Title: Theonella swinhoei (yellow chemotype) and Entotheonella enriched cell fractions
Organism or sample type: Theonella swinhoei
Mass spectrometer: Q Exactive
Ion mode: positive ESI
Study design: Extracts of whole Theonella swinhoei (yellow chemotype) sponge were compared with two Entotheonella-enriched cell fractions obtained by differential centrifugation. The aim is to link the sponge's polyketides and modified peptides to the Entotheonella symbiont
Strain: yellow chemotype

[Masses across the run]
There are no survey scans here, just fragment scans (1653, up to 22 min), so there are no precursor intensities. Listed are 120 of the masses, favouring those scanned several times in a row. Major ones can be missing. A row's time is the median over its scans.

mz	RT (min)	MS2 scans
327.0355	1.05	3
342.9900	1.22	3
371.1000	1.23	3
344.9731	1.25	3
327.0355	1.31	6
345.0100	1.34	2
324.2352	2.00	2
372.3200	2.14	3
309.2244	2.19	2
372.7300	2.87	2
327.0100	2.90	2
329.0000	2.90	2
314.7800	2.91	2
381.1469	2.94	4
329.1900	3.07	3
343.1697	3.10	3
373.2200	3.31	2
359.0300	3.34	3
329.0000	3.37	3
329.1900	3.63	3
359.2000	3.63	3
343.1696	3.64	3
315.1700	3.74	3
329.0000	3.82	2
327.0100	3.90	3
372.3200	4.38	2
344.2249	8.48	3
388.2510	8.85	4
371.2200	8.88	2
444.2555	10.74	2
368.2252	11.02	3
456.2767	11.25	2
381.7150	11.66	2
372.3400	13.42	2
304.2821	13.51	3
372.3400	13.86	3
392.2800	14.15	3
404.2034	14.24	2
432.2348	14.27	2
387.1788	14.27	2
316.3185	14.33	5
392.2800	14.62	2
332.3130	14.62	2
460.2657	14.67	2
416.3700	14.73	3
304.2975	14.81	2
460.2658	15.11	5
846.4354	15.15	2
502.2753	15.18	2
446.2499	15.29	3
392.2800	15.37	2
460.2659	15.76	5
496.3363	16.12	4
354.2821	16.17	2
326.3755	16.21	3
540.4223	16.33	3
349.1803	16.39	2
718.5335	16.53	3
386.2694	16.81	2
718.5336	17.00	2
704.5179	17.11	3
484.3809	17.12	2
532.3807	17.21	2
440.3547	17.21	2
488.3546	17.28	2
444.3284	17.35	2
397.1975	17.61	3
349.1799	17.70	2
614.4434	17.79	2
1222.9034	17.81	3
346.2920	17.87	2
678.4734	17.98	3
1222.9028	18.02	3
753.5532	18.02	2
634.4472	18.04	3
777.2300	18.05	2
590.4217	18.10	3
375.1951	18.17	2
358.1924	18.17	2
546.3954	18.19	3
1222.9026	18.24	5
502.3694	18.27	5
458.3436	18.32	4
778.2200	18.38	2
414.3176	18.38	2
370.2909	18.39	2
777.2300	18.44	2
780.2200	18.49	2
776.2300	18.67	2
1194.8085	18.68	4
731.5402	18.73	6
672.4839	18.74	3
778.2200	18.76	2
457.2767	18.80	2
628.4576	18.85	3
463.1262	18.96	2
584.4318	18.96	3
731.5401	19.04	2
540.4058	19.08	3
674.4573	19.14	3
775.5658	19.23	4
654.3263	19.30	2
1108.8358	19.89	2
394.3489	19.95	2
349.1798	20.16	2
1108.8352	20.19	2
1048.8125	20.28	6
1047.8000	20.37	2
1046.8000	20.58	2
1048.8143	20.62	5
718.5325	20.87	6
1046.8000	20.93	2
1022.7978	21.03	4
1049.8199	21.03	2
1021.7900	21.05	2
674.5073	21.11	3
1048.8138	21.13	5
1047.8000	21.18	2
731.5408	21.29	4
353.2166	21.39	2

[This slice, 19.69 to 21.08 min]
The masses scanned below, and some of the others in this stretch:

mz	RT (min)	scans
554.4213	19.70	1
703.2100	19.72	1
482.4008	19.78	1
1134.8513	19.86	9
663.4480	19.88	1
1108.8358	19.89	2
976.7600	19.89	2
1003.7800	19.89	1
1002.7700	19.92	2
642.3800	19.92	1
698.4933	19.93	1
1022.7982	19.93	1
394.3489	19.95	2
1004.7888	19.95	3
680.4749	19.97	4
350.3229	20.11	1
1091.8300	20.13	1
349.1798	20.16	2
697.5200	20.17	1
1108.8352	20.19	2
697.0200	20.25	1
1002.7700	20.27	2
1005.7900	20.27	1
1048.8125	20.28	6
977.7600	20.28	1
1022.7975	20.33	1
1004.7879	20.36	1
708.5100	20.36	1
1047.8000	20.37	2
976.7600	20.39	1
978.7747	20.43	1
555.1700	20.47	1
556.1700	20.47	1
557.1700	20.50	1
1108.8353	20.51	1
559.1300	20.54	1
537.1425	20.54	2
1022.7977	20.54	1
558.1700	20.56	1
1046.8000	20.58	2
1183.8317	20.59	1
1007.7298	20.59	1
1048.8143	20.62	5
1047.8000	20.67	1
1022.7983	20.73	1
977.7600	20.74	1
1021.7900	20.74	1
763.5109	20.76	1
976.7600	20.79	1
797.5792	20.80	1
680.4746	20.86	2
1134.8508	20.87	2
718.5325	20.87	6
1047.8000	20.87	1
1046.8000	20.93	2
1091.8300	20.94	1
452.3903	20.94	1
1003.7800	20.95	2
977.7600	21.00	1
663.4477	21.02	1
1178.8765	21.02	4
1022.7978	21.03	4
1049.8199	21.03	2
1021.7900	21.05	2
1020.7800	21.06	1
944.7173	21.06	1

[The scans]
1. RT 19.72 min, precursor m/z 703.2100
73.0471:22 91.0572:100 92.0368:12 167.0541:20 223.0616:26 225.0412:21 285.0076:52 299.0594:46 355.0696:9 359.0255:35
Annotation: Reads as siloxane background ion.

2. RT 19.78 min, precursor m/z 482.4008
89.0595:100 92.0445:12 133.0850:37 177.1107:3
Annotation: C25H56NO7+; most likely C25H52O7 as [M+NH4]+. No structure assigned.
Chance of each structure for C25H52O7 [M+NH4]+: CCCCCCCCCCCCCOCCOCCOCCOCCOCCOCCO 38%; not listed 62%

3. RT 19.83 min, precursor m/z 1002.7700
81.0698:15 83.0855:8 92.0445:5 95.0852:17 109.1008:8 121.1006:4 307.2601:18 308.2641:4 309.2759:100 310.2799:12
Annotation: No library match. Formula: undetermined. Small ions: 109.1008 C8H13+, 95.0852 C7H11+, 83.0855 C6H11+, 81.0698 C6H9+.

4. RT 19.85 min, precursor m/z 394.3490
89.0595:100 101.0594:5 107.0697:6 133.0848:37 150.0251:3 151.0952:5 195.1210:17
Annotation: C21H48NO5+; most likely C21H44O5 as [M+NH4]+. No structure assigned.
Chance of each structure for C21H44O5 [M+NH4]+: 2-[2-[2-(2-tridecoxyethoxy)ethoxy]ethoxy]ethanol, CCCCCCCCCCCCCOCCOCCOCCOCCO 9%; 2-[2-[2-(2-tridecan-7-yloxyethoxy)ethoxy]ethoxy]ethanol, CCCCCCC(CCCCCC)OCCOCCOCCOCCO 6%; CCCCCCCCCCCC(C)OCCOCCOCCOCCO (in silico) 4%; not listed 81%
Assigned peaks: 101.0594 = C5H9O2+; 107.0697 = C4H11O3+; 151.0952 = C6H15O4+; 195.1210 = C8H19O5+

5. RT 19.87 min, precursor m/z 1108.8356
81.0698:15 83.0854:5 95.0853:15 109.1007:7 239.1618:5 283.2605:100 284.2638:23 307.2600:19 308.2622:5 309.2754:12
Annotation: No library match. Formula: undetermined. Small ions: 109.1007 C8H13+, 95.0853 C7H11+, 83.0854 C6H11+, 81.0698 C6H9+.

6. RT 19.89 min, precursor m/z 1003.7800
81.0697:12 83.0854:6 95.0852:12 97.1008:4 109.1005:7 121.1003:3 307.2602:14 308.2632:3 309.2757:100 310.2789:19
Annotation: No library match. Formula: undetermined. Small ions: 109.1005 C8H13+, 95.0852 C7H11+, 83.0854 C6H11+, 81.0697 C6H9+.

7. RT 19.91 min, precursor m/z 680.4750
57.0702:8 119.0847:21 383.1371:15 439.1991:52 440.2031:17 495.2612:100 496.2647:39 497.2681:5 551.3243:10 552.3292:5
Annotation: Ion formula probably C42H67NO4P+.
Assigned peaks: 57.0702 = C4H9+; 119.0847 = C9H11+; 383.1371 = C22H24O4P+; 439.1991 = C26H32O4P+; 495.2612 = C30H40O4P+; 551.3243 = C34H48O4P+

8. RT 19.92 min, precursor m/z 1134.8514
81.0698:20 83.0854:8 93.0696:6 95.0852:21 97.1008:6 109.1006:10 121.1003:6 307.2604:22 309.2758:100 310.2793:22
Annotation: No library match. Formula: undetermined. Small ions: 121.1003 C9H13+, 109.1006 C8H13+, 97.1008 C7H13+, 95.0852 C7H11+, 93.0696 C7H9+, 83.0854 C6H11+, 81.0698 C6H9+.

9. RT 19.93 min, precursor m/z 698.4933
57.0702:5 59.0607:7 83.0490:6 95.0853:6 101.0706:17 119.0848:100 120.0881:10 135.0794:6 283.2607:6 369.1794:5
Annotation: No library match. Formula: undetermined. Small ions: 135.0794 C9H11O+, 119.0848 C9H11+, 101.0706 C4H9N2O+, 95.0853 C7H11+, 83.0490 C5H7O+, 59.0607 C2H7N2+, 57.0702 C4H9+.

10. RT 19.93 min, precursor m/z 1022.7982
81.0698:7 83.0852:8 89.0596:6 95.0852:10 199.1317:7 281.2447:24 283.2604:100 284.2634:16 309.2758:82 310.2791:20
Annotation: Ion formula probably C56H112NO14+. Another ion of the same compound would help confirm this.
Assigned peaks: 81.0698 = C6H9+; 83.0852 = C6H11+; 95.0852 = C7H11+; 199.1317 = C11H19O3+; 281.2447 = C18H33O2+; 283.2604 = C18H35O2+; 309.2758 = C20H37O2+

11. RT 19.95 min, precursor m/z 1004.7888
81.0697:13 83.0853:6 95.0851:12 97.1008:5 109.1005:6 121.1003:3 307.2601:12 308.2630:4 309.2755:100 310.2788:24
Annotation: C56H110NO13+; most likely C56H106O13 as [M+NH4]+. No structure assigned.
Chance of each structure for C56H106O13 [M+NH4]+: CCCCCCCCC=CCCCCCCCC(=O)OCCOCCOCCOCCOCCOCCOCCOCCOCCOCCOC(=O)CCCCCCCC=CCCCCCCCC (in silico) 14%; not listed 86%
Assigned peaks: 81.0697 = C6H9+; 83.0853 = C6H11+; 95.0851 = C7H11+; 97.1008 = C7H13+; 109.1005 = C8H13+; 307.2601 = C20H35O2+; 309.2755 = C20H37O2+

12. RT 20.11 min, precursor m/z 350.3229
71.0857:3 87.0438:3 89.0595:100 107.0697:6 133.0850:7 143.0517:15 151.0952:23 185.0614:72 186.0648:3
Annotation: [M+NH4]+ of C19H40O4; a weak lead is 2-[2-(2-tridecoxyethoxy)ethoxy]ethanol, CCCCCCCCCCCCCOCCOCCOCCO or something close to it.
Assigned peaks: 107.0697 = C4H11O3+; 151.0952 = C6H15O4+

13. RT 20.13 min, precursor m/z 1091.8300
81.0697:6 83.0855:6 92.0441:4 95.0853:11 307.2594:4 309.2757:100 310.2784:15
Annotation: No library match. Formula: undetermined. Small ions: 95.0853 C7H11+, 83.0855 C6H11+, 81.0697 C6H9+.

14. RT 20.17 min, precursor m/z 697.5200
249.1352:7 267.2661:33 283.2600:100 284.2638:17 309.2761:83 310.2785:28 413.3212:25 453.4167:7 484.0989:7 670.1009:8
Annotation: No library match. Ranked ion formulas (unconfirmed): C37H75N2NaO6P+ 0.10.

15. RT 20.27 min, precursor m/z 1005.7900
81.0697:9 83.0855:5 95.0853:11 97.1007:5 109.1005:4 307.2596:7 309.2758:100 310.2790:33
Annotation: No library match. Formula: undetermined. Small ions: 95.0853 C7H11+, 83.0855 C6H11+, 81.0697 C6H9+.

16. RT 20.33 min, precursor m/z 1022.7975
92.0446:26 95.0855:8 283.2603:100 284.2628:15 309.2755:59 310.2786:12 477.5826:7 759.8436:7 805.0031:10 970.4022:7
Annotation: Ion formula probably C56H112NO14+. Another ion of the same compound would help confirm this.
Assigned peaks: 95.0855 = C7H11+; 283.2603 = C18H35O2+; 309.2755 = C20H37O2+

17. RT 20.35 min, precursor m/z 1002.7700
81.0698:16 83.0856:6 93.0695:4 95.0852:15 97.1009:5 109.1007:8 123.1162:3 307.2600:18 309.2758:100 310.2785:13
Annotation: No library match. Formula: undetermined. Small ions: 109.1007 C8H13+, 95.0852 C7H11+, 83.0856 C6H11+, 81.0698 C6H9+.

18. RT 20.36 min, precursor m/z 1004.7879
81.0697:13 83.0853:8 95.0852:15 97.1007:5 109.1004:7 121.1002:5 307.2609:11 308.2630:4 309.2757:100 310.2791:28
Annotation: C56H110NO13+; most likely C56H106O13 as [M+NH4]+. No structure assigned.
Chance of each structure for C56H106O13 [M+NH4]+: CCCCCCCCC=CCCCCCCCC(=O)OCCOCCOCCOCCOCCOCCOCCOCCOCCOCCOC(=O)CCCCCCCC=CCCCCCCCC (in silico) 14%; not listed 86%
Assigned peaks: 81.0697 = C6H9+; 83.0853 = C6H11+; 95.0852 = C7H11+; 97.1007 = C7H13+; 109.1004 = C8H13+; 121.1002 = C9H13+; 307.2609 = C20H35O2+; 309.2757 = C20H37O2+

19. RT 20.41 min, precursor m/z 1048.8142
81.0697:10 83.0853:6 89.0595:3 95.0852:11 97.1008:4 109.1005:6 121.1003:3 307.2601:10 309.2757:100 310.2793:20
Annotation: C58H114NO14+; most likely C58H110O14 as [M+NH4]+. No structure assigned.
Chance of each structure for C58H110O14 [M+NH4]+: CCCCCCCCC=CCCCCCCCC(=O)OCCOCCOCCOCCOCCOCCOCCOCCOCCOCCOCCOC(=O)CCCCCCCC=CCCCCCCCC (in silico) 20%; not listed 80%
Assigned peaks: 81.0697 = C6H9+; 83.0853 = C6H11+; 95.0852 = C7H11+; 97.1008 = C7H13+; 109.1005 = C8H13+; 307.2601 = C20H35O2+; 309.2757 = C20H37O2+

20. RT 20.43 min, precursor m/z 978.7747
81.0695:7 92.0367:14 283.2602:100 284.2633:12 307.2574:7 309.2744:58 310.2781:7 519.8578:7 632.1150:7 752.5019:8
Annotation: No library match. Formula: undetermined. Small ions: 81.0695 C6H9+.

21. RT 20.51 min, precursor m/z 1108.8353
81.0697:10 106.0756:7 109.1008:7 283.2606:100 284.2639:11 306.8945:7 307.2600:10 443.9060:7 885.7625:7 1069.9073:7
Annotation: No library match. Formula: undetermined. Small ions: 109.1008 C8H13+, 81.0697 C6H9+.

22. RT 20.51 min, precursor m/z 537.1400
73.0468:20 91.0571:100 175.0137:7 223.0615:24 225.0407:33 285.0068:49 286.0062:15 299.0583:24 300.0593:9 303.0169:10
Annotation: Reads as siloxane background ion.

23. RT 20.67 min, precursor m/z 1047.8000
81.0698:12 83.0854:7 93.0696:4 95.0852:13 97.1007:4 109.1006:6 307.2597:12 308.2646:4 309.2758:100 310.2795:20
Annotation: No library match. Formula: undetermined. Small ions: 109.1006 C8H13+, 95.0852 C7H11+, 83.0854 C6H11+, 81.0698 C6H9+.

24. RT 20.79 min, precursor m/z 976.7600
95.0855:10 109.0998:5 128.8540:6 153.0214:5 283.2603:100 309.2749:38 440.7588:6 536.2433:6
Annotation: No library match. Formula: undetermined. Small ions: 109.0998 C8H13+, 95.0855 C7H11+.

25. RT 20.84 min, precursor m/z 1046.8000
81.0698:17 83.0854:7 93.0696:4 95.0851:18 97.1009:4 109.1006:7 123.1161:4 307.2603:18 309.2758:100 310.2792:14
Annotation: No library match. Formula: undetermined. Small ions: 109.1006 C8H13+, 95.0851 C7H11+, 83.0854 C6H11+, 81.0698 C6H9+.

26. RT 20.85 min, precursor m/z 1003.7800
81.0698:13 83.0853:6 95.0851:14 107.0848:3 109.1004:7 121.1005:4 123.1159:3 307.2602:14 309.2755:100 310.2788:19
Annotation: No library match. Formula: undetermined. Small ions: 109.1004 C8H13+, 95.0851 C7H11+, 83.0853 C6H11+, 81.0698 C6H9+.

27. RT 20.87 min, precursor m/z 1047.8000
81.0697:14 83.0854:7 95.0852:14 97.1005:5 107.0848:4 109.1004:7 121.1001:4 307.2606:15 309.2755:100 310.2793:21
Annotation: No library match. Formula: undetermined. Small ions: 109.1004 C8H13+, 97.1005 C7H13+, 95.0852 C7H11+, 83.0854 C6H11+, 81.0697 C6H9+.

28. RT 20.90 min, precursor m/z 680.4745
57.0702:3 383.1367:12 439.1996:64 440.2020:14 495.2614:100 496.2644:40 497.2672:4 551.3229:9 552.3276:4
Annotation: [M+NH4]+ of C42H63O4P; a weak lead is Tris(2,4-di-tert-butylphenyl)phosphate, CC(C)(C)c1ccc(OP(=O)(Oc2ccc(C(C)(C)C)cc2C(C)(C)C)Oc2ccc(C(C)(C)C)cc2C(C)(C)C)c(C(C)(C)C)c1 or something close to it.
Chance of each structure for C42H63O4P [M+NH4]+: Tris(2,4-di-tert-butylphenyl)phosphate, CC(C)(C)c1ccc(OP(=O)(Oc2ccc(C(C)(C)C)cc2C(C)(C)C)Oc2ccc(C(C)(C)C)cc2C(C)(C)C)c(C(C)(C)C)c1 47%; tris(3,5-ditert-butylphenyl) phosphate, CC(C)(C)c1cc(OP(=O)(Oc2cc(C(C)(C)C)cc(C(C)(C)C)c2)Oc2cc(C(C)(C)C)cc(C(C)(C)C)c2)cc(C(C)(C)C)c1 3%; not listed 50%
Assigned peaks: 383.1367 = C22H24O4P+; 439.1996 = C26H32O4P+; 495.2614 = C30H40O4P+; 551.3229 = C34H48O4P+

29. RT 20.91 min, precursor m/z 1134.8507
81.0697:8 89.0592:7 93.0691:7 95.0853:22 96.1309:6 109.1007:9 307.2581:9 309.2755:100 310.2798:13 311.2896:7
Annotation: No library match. Formula: undetermined. Small ions: 109.1007 C8H13+, 95.0853 C7H11+, 93.0691 C7H9+, 89.0592 C4H9O2+, 81.0697 C6H9+.

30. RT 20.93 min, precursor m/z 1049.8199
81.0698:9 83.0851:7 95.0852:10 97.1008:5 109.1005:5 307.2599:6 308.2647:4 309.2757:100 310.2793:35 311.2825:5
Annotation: C58H114NO14+; most likely C58H110O14 as [M+NH4]+. No structure assigned. What was isolated is the M+1 isotope of that ion.

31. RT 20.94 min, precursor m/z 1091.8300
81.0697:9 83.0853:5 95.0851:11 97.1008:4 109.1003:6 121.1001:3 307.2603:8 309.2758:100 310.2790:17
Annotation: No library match. Formula: undetermined. Small ions: 109.1003 C8H13+, 95.0851 C7H11+, 83.0853 C6H11+, 81.0697 C6H9+.

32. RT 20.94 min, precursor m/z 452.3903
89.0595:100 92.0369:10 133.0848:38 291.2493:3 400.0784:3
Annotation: Ion formula probably C24H54NO6+.
Chance of each structure for C24H50O6 [M+NH4]+: CCCCCCCCCCCCCCOCCOCCOCCOCCOCCO 14%; not listed 86%

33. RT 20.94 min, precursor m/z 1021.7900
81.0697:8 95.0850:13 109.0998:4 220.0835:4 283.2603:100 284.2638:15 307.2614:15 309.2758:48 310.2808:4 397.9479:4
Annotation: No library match. Formula: undetermined. Small ions: 95.0850 C7H11+, 81.0697 C6H9+.

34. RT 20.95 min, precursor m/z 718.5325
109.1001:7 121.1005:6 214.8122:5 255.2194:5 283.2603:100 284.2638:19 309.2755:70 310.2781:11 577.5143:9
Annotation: Ion formula probably C39H77NO8P+.
Assigned peaks: 109.1001 = C8H13+; 121.1005 = C9H13+; 283.2603 = C18H35O2+; 309.2755 = C20H37O2+; 577.5143 = C37H69O4+

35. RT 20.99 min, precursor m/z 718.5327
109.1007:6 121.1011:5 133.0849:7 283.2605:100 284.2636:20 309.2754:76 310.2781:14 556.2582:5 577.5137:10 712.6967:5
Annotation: Ion formula probably C39H77NO8P+.
Assigned peaks: 109.1007 = C8H13+; 121.1011 = C9H13+; 283.2605 = C18H35O2+; 309.2754 = C20H37O2+; 577.5137 = C37H69O4+

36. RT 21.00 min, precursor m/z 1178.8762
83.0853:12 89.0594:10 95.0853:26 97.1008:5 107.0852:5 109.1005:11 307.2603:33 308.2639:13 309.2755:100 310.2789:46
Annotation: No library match. Formula: undetermined. Small ions: 109.1005 C8H13+, 97.1008 C7H13+, 95.0853 C7H11+, 89.0594 C4H9O2+, 83.0853 C6H11+.

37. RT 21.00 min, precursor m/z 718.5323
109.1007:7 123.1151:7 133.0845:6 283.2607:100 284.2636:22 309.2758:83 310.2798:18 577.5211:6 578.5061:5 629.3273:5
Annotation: Ion formula probably C39H77NO8P+.
Assigned peaks: 109.1007 = C8H13+; 123.1151 = C9H15+; 283.2607 = C18H35O2+; 309.2758 = C20H37O2+

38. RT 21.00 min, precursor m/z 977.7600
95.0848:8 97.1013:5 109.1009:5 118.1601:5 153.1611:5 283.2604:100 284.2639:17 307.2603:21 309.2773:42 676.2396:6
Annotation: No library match. Formula: undetermined. Small ions: 109.1009 C8H13+, 97.1013 C7H13+, 95.0848 C7H11+.

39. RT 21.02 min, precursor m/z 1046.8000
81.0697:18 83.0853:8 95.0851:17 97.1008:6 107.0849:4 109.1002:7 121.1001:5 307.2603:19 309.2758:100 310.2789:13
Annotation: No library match. Formula: undetermined. Small ions: 121.1001 C9H13+, 109.1002 C8H13+, 97.1008 C7H13+, 95.0851 C7H11+, 83.0853 C6H11+, 81.0697 C6H9+.

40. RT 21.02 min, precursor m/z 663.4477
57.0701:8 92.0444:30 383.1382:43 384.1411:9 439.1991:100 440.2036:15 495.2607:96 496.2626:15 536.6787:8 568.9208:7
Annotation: [M+H]+ of C42H63O4P; probably Tris(2,4-di-tert-butylphenyl)phosphate, CC(C)(C)c1ccc(OP(=O)(Oc2ccc(C(C)(C)C)cc2C(C)(C)C)Oc2ccc(C(C)(C)C)cc2C(C)(C)C)c(C(C)(C)C)c1 or a near isomer. Class: Organic phosphoric acids and derivatives.
Chance of each structure for C42H63O4P [M+H]+: Tris(2,4-di-tert-butylphenyl)phosphate, CC(C)(C)c1ccc(OP(=O)(Oc2ccc(C(C)(C)C)cc2C(C)(C)C)Oc2ccc(C(C)(C)C)cc2C(C)(C)C)c(C(C)(C)C)c1 40%; tris(3,5-ditert-butylphenyl) phosphate, CC(C)(C)c1cc(OP(=O)(Oc2cc(C(C)(C)C)cc(C(C)(C)C)c2)Oc2cc(C(C)(C)C)cc(C(C)(C)C)c2)cc(C(C)(C)C)c1 3%; not listed 57%
Assigned peaks: 57.0701 = C4H9+; 383.1382 = C22H24O4P+; 439.1991 = C26H32O4P+; 495.2607 = C30H40O4P+

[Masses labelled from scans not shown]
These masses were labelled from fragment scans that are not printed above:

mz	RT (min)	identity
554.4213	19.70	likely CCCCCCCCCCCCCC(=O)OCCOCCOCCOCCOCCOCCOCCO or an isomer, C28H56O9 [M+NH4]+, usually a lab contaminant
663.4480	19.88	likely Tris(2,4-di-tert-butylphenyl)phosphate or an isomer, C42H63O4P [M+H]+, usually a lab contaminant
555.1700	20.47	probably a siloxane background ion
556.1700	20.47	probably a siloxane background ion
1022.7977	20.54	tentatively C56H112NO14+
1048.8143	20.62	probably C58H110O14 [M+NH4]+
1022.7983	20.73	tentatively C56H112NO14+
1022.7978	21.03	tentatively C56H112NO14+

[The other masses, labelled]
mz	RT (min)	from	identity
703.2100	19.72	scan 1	probably a siloxane background ion
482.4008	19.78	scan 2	probably C25H52O7 [M+NH4]+
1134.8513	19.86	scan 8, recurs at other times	unknown (perhaps background, or a peak's tail)
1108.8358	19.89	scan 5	unknown
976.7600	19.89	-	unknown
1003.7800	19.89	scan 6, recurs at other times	unknown (perhaps background, or a peak's tail)
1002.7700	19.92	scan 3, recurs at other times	unknown (perhaps background, or a peak's tail)
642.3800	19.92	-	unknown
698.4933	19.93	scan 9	unknown
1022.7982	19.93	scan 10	tentatively C56H112NO14+
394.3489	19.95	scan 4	probably C21H44O5 [M+NH4]+
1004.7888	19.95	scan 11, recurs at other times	probably C56H106O13 [M+NH4]+ (perhaps background, or a peak's tail)
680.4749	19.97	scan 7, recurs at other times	tentatively C42H67NO4P+ (perhaps background, or a peak's tail)
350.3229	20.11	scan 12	tentatively 2-[2-(2-tridecoxyethoxy)ethoxy]ethanol or an isomer, C19H40O4 [M+NH4]+, usually a lab contaminant
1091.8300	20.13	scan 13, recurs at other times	unknown (perhaps background, or a peak's tail)
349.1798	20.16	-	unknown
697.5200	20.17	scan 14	unknown
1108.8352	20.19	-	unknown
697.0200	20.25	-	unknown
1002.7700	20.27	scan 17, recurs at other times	unknown (perhaps background, or a peak's tail)
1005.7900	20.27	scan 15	unknown
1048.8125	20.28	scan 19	probably C58H110O14 [M+NH4]+
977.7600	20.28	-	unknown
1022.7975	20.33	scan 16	tentatively C56H112NO14+
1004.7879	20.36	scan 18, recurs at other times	probably C56H106O13 [M+NH4]+ (perhaps background, or a peak's tail)
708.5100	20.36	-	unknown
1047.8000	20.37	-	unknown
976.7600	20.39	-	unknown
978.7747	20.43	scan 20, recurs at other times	unknown (perhaps background, or a peak's tail)
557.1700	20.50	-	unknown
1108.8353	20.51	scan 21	unknown
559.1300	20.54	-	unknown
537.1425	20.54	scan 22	probably a siloxane background ion
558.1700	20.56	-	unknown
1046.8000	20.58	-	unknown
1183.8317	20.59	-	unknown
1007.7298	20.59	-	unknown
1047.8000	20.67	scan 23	unknown
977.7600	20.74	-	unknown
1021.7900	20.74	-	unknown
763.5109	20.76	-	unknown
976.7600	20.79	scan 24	unknown
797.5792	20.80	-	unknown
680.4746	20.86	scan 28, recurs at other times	tentatively Tris(2,4-di-tert-butylphenyl)phosphate or an isomer, C42H63O4P [M+NH4]+, usually a lab contaminant (perhaps background, or a peak's tail)
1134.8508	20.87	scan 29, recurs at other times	unknown (perhaps background, or a peak's tail)
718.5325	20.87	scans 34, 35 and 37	tentatively C39H77NO8P+
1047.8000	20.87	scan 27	unknown
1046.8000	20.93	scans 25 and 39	unknown
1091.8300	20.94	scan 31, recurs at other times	unknown (perhaps background, or a peak's tail)
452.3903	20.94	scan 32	tentatively C24H54NO6+
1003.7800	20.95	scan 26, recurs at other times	unknown (perhaps background, or a peak's tail)
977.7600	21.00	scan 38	unknown
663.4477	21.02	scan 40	likely Tris(2,4-di-tert-butylphenyl)phosphate or an isomer, C42H63O4P [M+H]+, usually a lab contaminant
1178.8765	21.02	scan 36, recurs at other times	unknown (perhaps background, or a peak's tail)
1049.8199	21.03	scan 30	perhaps an isotope peak of C58H114NO14+
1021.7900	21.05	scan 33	unknown
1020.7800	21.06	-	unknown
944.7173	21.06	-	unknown